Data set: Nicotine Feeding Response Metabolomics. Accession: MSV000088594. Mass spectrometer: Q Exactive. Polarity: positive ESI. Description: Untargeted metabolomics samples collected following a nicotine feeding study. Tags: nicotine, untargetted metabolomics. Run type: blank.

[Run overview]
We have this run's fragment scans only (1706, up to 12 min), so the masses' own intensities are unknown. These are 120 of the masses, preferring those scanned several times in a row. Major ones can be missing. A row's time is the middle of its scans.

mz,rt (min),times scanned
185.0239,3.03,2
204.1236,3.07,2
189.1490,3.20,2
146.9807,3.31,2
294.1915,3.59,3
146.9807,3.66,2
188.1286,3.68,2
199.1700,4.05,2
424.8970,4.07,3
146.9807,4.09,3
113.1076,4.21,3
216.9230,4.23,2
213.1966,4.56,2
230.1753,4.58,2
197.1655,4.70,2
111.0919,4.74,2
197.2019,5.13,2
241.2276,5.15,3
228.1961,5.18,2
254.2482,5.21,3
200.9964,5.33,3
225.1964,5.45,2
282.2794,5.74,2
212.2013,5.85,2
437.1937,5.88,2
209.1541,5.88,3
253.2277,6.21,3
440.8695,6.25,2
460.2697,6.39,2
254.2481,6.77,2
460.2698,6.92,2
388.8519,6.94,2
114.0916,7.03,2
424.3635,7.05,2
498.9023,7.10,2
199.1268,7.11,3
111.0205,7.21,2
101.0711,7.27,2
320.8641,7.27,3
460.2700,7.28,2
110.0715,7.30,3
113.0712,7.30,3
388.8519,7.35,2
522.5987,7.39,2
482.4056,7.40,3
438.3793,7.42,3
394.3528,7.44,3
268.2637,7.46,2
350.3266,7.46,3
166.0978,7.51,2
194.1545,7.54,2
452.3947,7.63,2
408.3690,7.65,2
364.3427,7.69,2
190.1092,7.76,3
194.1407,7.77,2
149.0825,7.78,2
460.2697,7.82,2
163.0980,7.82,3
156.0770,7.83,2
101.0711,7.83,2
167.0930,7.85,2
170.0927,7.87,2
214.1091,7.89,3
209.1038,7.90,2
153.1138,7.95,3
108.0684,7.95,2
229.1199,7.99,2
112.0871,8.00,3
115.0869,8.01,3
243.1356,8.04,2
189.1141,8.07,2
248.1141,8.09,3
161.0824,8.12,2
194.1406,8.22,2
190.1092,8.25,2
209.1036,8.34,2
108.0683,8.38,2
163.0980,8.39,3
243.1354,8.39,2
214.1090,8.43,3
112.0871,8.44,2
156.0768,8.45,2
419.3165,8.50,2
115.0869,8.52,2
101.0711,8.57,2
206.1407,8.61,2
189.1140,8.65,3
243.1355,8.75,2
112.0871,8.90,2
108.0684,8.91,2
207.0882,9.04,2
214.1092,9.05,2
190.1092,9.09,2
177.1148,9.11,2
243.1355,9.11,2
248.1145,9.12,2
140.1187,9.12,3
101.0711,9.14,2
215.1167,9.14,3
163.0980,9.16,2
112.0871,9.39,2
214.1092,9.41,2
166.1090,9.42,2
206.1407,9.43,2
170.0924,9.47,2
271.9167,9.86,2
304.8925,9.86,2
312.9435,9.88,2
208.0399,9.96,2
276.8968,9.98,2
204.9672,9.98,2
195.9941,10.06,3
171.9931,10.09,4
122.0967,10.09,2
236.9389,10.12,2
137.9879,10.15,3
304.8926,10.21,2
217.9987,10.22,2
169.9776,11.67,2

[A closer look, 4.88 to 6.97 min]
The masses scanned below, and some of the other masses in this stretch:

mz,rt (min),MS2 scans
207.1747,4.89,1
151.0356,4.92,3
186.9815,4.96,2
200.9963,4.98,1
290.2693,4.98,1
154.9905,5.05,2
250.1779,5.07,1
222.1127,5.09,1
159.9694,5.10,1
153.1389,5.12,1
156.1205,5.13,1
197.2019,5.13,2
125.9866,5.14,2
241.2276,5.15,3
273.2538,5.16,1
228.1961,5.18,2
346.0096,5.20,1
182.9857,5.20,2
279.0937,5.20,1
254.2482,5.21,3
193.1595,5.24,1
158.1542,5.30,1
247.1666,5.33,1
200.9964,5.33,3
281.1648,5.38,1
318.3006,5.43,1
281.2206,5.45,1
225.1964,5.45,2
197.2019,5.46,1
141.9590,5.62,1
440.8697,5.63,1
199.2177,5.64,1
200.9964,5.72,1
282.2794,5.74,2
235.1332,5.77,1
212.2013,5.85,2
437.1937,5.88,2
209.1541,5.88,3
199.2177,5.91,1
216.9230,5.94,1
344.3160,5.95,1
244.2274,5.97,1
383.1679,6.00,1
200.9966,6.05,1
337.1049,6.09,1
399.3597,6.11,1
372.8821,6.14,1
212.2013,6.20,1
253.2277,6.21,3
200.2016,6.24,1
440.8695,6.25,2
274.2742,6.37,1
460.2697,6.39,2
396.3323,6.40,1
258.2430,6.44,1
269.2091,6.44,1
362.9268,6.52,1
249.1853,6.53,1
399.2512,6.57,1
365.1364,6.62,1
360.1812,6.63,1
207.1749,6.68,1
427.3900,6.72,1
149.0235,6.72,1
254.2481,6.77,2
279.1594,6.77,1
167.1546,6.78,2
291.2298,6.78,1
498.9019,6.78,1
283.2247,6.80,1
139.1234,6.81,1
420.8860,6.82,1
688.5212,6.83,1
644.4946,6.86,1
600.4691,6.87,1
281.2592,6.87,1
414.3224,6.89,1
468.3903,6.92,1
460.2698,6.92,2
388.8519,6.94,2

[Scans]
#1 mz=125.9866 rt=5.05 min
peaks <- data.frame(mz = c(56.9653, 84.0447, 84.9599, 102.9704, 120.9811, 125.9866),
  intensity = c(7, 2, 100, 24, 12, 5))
Reads as calcium adduct ion (CaC3H4NO2+). (p = 0.65)

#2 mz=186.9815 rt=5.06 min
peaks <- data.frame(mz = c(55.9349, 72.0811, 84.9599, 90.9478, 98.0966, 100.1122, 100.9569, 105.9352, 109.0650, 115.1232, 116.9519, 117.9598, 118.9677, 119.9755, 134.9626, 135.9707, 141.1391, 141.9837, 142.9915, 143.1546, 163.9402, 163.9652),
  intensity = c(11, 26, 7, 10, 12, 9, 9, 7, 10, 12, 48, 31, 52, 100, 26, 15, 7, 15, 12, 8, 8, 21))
Reads as inorganic or metal-containing ion. (p = 0.80)

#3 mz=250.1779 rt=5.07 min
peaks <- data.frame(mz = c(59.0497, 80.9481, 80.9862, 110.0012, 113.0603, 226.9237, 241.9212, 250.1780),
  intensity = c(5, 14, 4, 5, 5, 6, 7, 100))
The ion is C13H25NNaO2+. Another ion of the same compound would help confirm this.

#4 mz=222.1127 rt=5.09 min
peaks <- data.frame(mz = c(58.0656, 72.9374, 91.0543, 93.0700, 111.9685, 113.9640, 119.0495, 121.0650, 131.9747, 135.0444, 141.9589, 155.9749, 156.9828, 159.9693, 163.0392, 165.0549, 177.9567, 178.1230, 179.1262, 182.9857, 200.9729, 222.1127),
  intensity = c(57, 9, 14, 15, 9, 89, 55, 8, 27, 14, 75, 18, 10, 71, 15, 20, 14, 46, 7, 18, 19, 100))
Tentative composition C12H16NO3+.

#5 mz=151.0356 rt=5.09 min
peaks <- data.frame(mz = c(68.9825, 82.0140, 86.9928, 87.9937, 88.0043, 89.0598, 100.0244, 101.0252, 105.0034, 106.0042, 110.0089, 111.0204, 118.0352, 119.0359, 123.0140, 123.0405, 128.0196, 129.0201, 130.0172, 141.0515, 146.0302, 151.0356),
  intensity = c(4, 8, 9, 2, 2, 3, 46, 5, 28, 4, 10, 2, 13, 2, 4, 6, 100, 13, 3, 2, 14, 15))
Reads as magnesium adduct ion (MgC5H7N2O2+). (p = 0.79)

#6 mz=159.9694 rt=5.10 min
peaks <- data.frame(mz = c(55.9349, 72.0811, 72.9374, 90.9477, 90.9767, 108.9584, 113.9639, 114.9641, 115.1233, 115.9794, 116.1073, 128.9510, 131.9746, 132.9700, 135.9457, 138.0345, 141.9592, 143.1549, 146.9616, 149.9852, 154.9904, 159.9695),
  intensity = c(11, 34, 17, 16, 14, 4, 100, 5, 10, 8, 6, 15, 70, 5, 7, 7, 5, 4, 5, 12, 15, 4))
Reads as inorganic or metal-containing ion. (p = 0.80)

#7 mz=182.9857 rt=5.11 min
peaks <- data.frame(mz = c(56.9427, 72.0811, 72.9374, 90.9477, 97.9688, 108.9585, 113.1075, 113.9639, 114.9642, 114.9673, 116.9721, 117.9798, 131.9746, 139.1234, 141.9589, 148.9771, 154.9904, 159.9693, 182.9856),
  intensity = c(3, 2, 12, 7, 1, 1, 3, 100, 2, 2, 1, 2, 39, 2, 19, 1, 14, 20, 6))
Reads as inorganic or metal-containing ion. (p = 0.80)

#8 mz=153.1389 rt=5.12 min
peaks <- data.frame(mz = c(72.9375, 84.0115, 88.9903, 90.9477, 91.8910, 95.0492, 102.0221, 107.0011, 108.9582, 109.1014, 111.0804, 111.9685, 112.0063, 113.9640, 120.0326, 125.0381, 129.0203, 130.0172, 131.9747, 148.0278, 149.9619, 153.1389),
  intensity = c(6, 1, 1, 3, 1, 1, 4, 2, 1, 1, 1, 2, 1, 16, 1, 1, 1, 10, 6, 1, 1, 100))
Tentative composition C9H17N2+. Another ion of the same compound would help confirm this.

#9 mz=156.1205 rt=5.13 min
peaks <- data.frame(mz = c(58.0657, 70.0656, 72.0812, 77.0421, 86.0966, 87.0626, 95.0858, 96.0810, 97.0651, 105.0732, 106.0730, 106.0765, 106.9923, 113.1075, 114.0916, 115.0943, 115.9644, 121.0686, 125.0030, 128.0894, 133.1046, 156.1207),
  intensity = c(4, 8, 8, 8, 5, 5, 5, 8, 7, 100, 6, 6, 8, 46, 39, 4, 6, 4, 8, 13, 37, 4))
Losses from the precursor: C2H4 to 128.0894.

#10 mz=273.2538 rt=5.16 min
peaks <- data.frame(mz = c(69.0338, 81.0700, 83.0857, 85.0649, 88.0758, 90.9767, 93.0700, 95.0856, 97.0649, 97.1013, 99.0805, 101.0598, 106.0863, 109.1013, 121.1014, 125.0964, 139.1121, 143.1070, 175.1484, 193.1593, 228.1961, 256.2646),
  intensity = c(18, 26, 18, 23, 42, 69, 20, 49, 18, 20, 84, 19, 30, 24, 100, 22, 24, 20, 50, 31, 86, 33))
Candidate ion formulas, none certain: C15H33N2O2+, score 0.18. Losses from the precursor: C2H7N to 228.1961. Low-mass fragments fit 143.1070 C8H15O2+, 109.1013 C8H13+, 106.0863 C4H12NO2+, 101.0598 C5H9O2+, 99.0805 C6H11O+, 97.1013 C7H13+, 95.0856 C7H11+, 88.0758 C4H10NO+, 85.0649 C5H9O+, 83.0857 C6H11+, 81.0700 C6H9+, 69.0338 C4H5O+.

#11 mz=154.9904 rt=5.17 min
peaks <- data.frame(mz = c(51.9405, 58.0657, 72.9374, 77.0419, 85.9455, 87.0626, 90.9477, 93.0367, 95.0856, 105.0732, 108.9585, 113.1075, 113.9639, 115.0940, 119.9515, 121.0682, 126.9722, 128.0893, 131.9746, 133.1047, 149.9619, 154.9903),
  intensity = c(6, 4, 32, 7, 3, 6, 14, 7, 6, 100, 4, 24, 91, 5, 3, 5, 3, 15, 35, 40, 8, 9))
Reads as iron adduct ion (FeC4H7N2O+). (p = 0.95)

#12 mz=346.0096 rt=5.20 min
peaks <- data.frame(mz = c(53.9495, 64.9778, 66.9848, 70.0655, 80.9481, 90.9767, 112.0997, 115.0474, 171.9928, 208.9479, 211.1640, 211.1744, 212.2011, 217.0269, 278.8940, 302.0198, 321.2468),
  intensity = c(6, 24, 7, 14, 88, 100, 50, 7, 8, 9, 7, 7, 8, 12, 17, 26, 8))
Losses from the precursor: CO2 to 302.0198. Low-mass fragments fit 70.0655 C4H8N+.

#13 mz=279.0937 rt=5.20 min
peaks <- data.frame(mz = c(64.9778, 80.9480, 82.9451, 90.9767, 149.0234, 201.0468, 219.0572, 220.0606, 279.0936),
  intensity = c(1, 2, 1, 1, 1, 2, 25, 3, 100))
Tentative composition C18H16OP+.

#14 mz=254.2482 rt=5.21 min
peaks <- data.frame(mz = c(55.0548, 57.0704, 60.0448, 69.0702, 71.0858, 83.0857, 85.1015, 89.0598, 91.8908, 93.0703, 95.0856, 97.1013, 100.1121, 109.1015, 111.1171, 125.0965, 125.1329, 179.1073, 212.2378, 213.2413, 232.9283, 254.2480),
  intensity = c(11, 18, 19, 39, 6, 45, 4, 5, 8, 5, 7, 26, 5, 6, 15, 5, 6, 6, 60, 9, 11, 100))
Ion C16H32NO+, likely [M+H]+ of C16H31NO; structure open. (p = 0.79).
Peak formulas, by exact mass: 55.0548 = C4H7+ (loss of C12H25NO) | 57.0704 = C4H9+ (loss of C12H23NO) | 60.0448 = C2H6NO+ (loss of C14H26) | 69.0702 = C5H9+ (loss of C11H23NO) | 71.0858 = C5H11+ (loss of C11H21NO) | 83.0857 = C6H11+ (loss of C10H21NO) | 85.1015 = C6H13+ (loss of C10H19NO) | 93.0703 = C7H9+ | 95.0856 = C7H11+ (loss of C9H21NO) | 97.1013 = C7H13+ (loss of C9H19NO) | 100.1121 = C6H14N+ (loss of C10H18O) | 109.1015 = C8H13+ (loss of C8H19NO) | 111.1171 = C8H15+ (loss of C8H17NO) | 125.0965 = C8H13O+ (loss of C8H19N) | 125.1329 = C9H17+ (loss of C7H15NO) | 212.2378 = C14H30N+ (loss of C2H2O) | 254.2480 = precursor

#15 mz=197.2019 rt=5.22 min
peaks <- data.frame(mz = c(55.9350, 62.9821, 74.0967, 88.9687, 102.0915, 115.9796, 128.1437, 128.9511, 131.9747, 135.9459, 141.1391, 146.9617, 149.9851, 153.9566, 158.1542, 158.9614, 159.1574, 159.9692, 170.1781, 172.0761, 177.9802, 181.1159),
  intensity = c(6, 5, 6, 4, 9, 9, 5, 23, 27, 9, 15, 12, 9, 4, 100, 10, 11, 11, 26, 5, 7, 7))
Tentative composition C12H25N2+. Much of the strong signal is not assigned to this ion.

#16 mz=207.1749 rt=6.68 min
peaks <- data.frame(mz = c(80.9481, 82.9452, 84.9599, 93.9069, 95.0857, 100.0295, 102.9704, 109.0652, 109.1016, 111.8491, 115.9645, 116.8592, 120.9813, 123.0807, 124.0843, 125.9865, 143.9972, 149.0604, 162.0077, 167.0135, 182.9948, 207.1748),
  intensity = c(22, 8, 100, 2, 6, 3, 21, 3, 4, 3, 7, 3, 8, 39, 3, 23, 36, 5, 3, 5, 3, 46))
The ion is C14H23O+. A better scan would help confirm this. Much of the strong signal is not assigned to this ion.

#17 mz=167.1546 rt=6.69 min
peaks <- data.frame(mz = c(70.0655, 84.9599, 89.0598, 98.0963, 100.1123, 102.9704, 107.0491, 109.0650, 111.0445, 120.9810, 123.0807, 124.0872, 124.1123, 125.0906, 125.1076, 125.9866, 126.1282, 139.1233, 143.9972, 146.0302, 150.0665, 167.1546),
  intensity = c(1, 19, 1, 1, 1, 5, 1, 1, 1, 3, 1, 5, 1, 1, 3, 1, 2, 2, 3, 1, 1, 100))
Tentative composition C10H19N2+. This spectrum alone may not be enough to confirm it.

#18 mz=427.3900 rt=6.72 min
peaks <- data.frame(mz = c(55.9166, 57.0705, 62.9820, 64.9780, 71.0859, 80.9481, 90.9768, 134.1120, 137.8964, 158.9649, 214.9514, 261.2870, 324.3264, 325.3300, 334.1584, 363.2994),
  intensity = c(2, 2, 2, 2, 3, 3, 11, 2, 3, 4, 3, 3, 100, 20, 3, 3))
Tentatively carboxymethyl-dimethyl-[3-(octadecanoylamino)propyl]azanium, CCCCCCCCCCCCCCCCCC(=O)NCCC[N+](C)(C)CC(=O)[O-] or a related isomer (C25H50N2O3, [M+H]+). (p = 0.53).
Peak formulas, by exact mass: 324.3264 = C21H42NO+ (loss of C4H9NO2)

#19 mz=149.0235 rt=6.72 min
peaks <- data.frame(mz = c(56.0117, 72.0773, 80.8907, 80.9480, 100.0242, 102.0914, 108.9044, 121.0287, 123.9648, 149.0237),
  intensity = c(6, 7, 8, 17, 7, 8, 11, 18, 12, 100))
Tentative composition C8H5O3+. Possibly formed in the source.

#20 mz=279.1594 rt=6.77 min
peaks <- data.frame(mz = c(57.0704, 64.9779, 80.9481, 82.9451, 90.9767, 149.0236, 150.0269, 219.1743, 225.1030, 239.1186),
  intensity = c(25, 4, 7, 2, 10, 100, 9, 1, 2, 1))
Candidate ion formulas, none certain: C16H23O4+, score 0.65. The first would be C16H22O4 as [M+H]+. Under C16H23O4+: assigned product ions: 149.0236 C8H5O3+, 57.0704 C4H9+.

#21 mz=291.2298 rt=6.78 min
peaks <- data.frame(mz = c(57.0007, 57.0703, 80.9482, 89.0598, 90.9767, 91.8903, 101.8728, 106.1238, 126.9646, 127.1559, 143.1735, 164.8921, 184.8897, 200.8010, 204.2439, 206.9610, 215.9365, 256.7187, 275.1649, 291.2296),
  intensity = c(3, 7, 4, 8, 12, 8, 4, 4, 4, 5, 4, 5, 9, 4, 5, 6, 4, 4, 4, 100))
The ion is C17H32NaO2+. Another ion of the same compound would help confirm this.

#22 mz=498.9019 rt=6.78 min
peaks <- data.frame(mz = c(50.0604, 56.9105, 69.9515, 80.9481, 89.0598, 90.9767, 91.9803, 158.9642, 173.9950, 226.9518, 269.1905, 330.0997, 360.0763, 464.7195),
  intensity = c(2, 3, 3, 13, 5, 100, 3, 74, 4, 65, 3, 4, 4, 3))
Reads as salt cluster ion. (p = 0.96)

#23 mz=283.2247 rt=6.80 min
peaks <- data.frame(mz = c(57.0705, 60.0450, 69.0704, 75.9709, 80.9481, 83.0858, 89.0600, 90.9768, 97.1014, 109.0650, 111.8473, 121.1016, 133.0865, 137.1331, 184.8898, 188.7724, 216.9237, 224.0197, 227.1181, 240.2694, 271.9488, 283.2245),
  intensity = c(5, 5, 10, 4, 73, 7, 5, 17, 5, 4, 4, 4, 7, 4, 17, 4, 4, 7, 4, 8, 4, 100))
Reads as inorganic or metal-containing ion. A better scan would help confirm this. (p = 0.78)

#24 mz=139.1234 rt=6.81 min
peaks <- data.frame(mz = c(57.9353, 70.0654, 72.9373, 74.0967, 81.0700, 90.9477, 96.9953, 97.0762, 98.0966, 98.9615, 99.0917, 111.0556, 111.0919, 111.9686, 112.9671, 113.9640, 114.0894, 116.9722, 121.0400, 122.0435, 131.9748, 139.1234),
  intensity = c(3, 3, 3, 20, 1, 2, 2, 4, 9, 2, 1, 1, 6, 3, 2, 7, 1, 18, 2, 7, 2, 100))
Tentative composition C8H15N2+. This spectrum alone may not be enough to confirm it.

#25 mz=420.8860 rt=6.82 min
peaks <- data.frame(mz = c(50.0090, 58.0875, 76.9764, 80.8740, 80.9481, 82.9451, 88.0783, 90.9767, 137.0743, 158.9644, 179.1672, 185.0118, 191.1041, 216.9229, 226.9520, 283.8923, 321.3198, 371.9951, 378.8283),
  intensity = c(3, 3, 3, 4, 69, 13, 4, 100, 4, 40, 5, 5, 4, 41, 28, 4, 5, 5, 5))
Reads as inorganic or metal-containing ion. (p = 0.80)

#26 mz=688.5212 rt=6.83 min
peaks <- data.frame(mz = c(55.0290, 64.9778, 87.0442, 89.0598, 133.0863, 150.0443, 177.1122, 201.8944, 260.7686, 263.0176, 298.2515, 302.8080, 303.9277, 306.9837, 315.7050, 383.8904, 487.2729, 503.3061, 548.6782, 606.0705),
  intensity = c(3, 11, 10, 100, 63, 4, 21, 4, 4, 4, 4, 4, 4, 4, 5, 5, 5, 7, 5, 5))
Ion C34H74NO12+, likely [M+NH4]+ of C34H70O12; structure open. (p = 0.85).
Ranked candidates for C34H70O12 [M+NH4]+: 36% CCCCCCCCCCCCOCCOCCOCCOCCOCCOCCOCCOCCOCCOCCOCCO | 4% CCCCCCCCCCC(C)OCCOCCOCCOCCOCCOCCOCCOCCOCCOCCOCCO (in silico) | 60% other
Peak formulas, by exact mass: 87.0442 = C4H7O2+ | 89.0598 = C4H9O2+ | 133.0863 = C6H13O3+ | 177.1122 = C8H17O4+ | 503.3061 = C22H47O12+ (loss of C12H27N)

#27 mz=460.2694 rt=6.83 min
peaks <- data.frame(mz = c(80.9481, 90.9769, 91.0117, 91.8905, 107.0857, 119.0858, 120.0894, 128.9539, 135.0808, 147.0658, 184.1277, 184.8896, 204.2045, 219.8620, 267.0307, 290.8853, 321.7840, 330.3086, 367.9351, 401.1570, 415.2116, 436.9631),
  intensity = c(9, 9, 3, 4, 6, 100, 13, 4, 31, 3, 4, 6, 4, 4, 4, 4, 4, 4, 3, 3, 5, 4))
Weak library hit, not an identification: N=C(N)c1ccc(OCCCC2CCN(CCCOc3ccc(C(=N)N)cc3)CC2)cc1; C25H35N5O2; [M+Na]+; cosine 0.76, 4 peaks. Candidate ion formulas, none certain: C26H38NO6+, score 0.12. Low-mass fragments fit 135.0808 C9H11O+, 119.0858 C9H11+, 107.0857 C8H11+.

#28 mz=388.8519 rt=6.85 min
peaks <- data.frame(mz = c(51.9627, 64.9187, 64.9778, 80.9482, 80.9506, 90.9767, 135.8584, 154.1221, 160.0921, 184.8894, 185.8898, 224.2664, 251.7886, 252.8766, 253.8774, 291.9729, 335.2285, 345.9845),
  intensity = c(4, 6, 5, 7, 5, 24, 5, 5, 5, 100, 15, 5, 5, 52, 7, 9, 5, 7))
Reads as inorganic or metal-containing ion. (p = 0.80)

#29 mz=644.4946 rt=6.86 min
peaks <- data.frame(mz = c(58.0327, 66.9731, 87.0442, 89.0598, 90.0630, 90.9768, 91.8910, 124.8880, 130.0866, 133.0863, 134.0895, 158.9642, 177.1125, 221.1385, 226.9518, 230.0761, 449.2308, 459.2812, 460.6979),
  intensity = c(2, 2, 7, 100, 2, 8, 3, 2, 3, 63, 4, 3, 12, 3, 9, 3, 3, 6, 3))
Ion C32H70NO11+, likely [M+NH4]+ of C32H66O11; structure open. (p = 0.87).
Ranked candidates for C32H66O11 [M+NH4]+: 37% CCCCCCCCCCCCOCCOCCOCCOCCOCCOCCOCCOCCOCCOCCO | 6% CC(C)CC(C)CC(CC(C)C)OCCOCCOCCOCCOCCOCCOCCOCCOCCOCCO | 4% CCCCCCCCCCC(C)OCCOCCOCCOCCOCCOCCOCCOCCOCCOCCO (in silico) | 53% other
Peak formulas, by exact mass: 87.0442 = C4H7O2+ | 89.0598 = C4H9O2+ | 133.0863 = C6H13O3+ | 177.1125 = C8H17O4+ | 459.2812 = C20H43O11+ (loss of C12H27N)

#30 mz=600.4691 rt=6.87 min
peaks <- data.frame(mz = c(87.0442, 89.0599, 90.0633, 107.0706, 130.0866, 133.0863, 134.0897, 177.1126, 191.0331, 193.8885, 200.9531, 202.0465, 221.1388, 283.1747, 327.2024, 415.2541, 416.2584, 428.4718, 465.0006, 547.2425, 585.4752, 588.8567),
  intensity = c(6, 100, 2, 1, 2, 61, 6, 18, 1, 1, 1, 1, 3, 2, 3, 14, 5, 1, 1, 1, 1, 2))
Likely Polidocanol, CCCCCCCCCCCCOCCOCCOCCOCCOCCOCCOCCOCCOCCO or a close isomer (C30H62O10, [M+NH4]+). (p = 0.85).
Peak formulas, by exact mass: 87.0442 = C4H7O2+ | 89.0599 = C4H9O2+ | 133.0863 = C6H13O3+ | 177.1126 = C8H17O4+ | 415.2541 = C18H39O10+ (loss of C12H27N)

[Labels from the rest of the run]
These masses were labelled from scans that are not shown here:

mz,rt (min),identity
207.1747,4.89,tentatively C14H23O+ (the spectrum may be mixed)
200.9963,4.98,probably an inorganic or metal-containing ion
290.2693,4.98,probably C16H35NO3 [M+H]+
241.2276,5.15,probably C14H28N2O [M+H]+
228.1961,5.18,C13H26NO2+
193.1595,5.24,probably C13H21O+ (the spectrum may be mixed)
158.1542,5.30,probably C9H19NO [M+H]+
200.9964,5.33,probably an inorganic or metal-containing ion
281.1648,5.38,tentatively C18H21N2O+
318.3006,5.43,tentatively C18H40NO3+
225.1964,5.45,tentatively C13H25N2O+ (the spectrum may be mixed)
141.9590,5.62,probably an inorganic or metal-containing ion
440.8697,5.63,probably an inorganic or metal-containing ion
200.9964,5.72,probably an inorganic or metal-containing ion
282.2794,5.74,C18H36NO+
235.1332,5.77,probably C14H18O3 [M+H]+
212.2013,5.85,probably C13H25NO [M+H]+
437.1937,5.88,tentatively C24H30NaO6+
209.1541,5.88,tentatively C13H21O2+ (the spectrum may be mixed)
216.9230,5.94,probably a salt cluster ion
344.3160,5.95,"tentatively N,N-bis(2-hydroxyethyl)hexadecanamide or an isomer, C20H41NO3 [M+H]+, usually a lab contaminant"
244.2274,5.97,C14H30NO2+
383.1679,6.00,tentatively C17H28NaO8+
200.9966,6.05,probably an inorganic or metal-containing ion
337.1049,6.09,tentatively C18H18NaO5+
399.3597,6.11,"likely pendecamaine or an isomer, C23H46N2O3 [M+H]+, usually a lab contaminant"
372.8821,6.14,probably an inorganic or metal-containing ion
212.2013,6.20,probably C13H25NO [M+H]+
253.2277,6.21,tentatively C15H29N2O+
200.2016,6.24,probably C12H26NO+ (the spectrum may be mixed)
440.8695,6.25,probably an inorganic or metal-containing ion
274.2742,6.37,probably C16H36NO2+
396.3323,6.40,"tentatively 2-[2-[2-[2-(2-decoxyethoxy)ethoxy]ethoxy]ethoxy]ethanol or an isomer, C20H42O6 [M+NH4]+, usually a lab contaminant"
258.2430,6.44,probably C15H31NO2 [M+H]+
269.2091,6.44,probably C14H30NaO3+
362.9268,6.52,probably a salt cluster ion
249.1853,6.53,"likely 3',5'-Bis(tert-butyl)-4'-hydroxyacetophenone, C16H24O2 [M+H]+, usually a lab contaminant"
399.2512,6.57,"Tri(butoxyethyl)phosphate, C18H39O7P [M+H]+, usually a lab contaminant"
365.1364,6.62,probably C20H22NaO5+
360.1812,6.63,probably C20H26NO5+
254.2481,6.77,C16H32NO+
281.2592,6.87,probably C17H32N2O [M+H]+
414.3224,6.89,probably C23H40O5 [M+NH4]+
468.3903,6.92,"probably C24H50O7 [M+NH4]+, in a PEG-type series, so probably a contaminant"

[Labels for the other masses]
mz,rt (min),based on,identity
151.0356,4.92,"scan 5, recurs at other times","probably a magnesium adduct ion (perhaps background, or a peak's tail)"
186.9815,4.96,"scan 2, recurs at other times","probably an inorganic or metal-containing ion (perhaps background, or a peak's tail)"
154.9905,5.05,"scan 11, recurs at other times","probably an iron adduct ion (perhaps background, or a peak's tail)"
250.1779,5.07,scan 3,probably C13H25NNaO2+
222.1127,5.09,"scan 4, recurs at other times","tentatively C12H16NO3+ (perhaps background, or a peak's tail)"
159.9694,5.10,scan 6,probably an inorganic or metal-containing ion
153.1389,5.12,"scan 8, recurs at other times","tentatively C9H17N2+ (perhaps background, or a peak's tail)"
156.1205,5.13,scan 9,not assigned
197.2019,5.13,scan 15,tentatively C12H25N2+ (the spectrum may be mixed)
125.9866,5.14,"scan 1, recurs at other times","probably a calcium adduct ion (perhaps background, or a peak's tail)"
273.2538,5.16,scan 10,not assigned
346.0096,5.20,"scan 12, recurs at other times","not assigned (perhaps background, or a peak's tail)"
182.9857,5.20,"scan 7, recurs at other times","probably an inorganic or metal-containing ion (perhaps background, or a peak's tail)"
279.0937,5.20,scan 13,tentatively C18H16OP+
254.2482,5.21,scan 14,probably C16H31NO [M+H]+
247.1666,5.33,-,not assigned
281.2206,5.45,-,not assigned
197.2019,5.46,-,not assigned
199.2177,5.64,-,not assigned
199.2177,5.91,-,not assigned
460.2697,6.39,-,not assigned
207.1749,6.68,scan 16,probably C14H23O+ (the spectrum may be mixed)
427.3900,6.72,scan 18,"tentatively carboxymethyl-dimethyl-[3-(octadecanoylamino)propyl]azanium or an isomer, C25H50N2O3 [M+H]+, usually a lab contaminant"
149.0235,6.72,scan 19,tentatively C8H5O3+
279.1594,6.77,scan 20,not assigned
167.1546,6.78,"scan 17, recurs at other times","tentatively C10H19N2+ (perhaps background, or a peak's tail)"
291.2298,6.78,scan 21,probably C17H32NaO2+
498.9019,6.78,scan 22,probably a salt cluster ion
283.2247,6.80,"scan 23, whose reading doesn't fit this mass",not assigned
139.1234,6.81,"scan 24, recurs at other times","tentatively C8H15N2+ (perhaps background, or a peak's tail)"
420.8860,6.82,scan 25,probably an inorganic or metal-containing ion
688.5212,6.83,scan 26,"probably C34H70O12 [M+NH4]+, in a PEG-type series, so probably a contaminant"
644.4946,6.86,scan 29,"probably C32H66O11 [M+NH4]+, in a PEG-type series, so probably a contaminant"
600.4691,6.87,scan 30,"likely Polidocanol or an isomer, C30H62O10 [M+NH4]+, usually a lab contaminant"
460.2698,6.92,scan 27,not assigned
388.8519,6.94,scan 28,probably an inorganic or metal-containing ion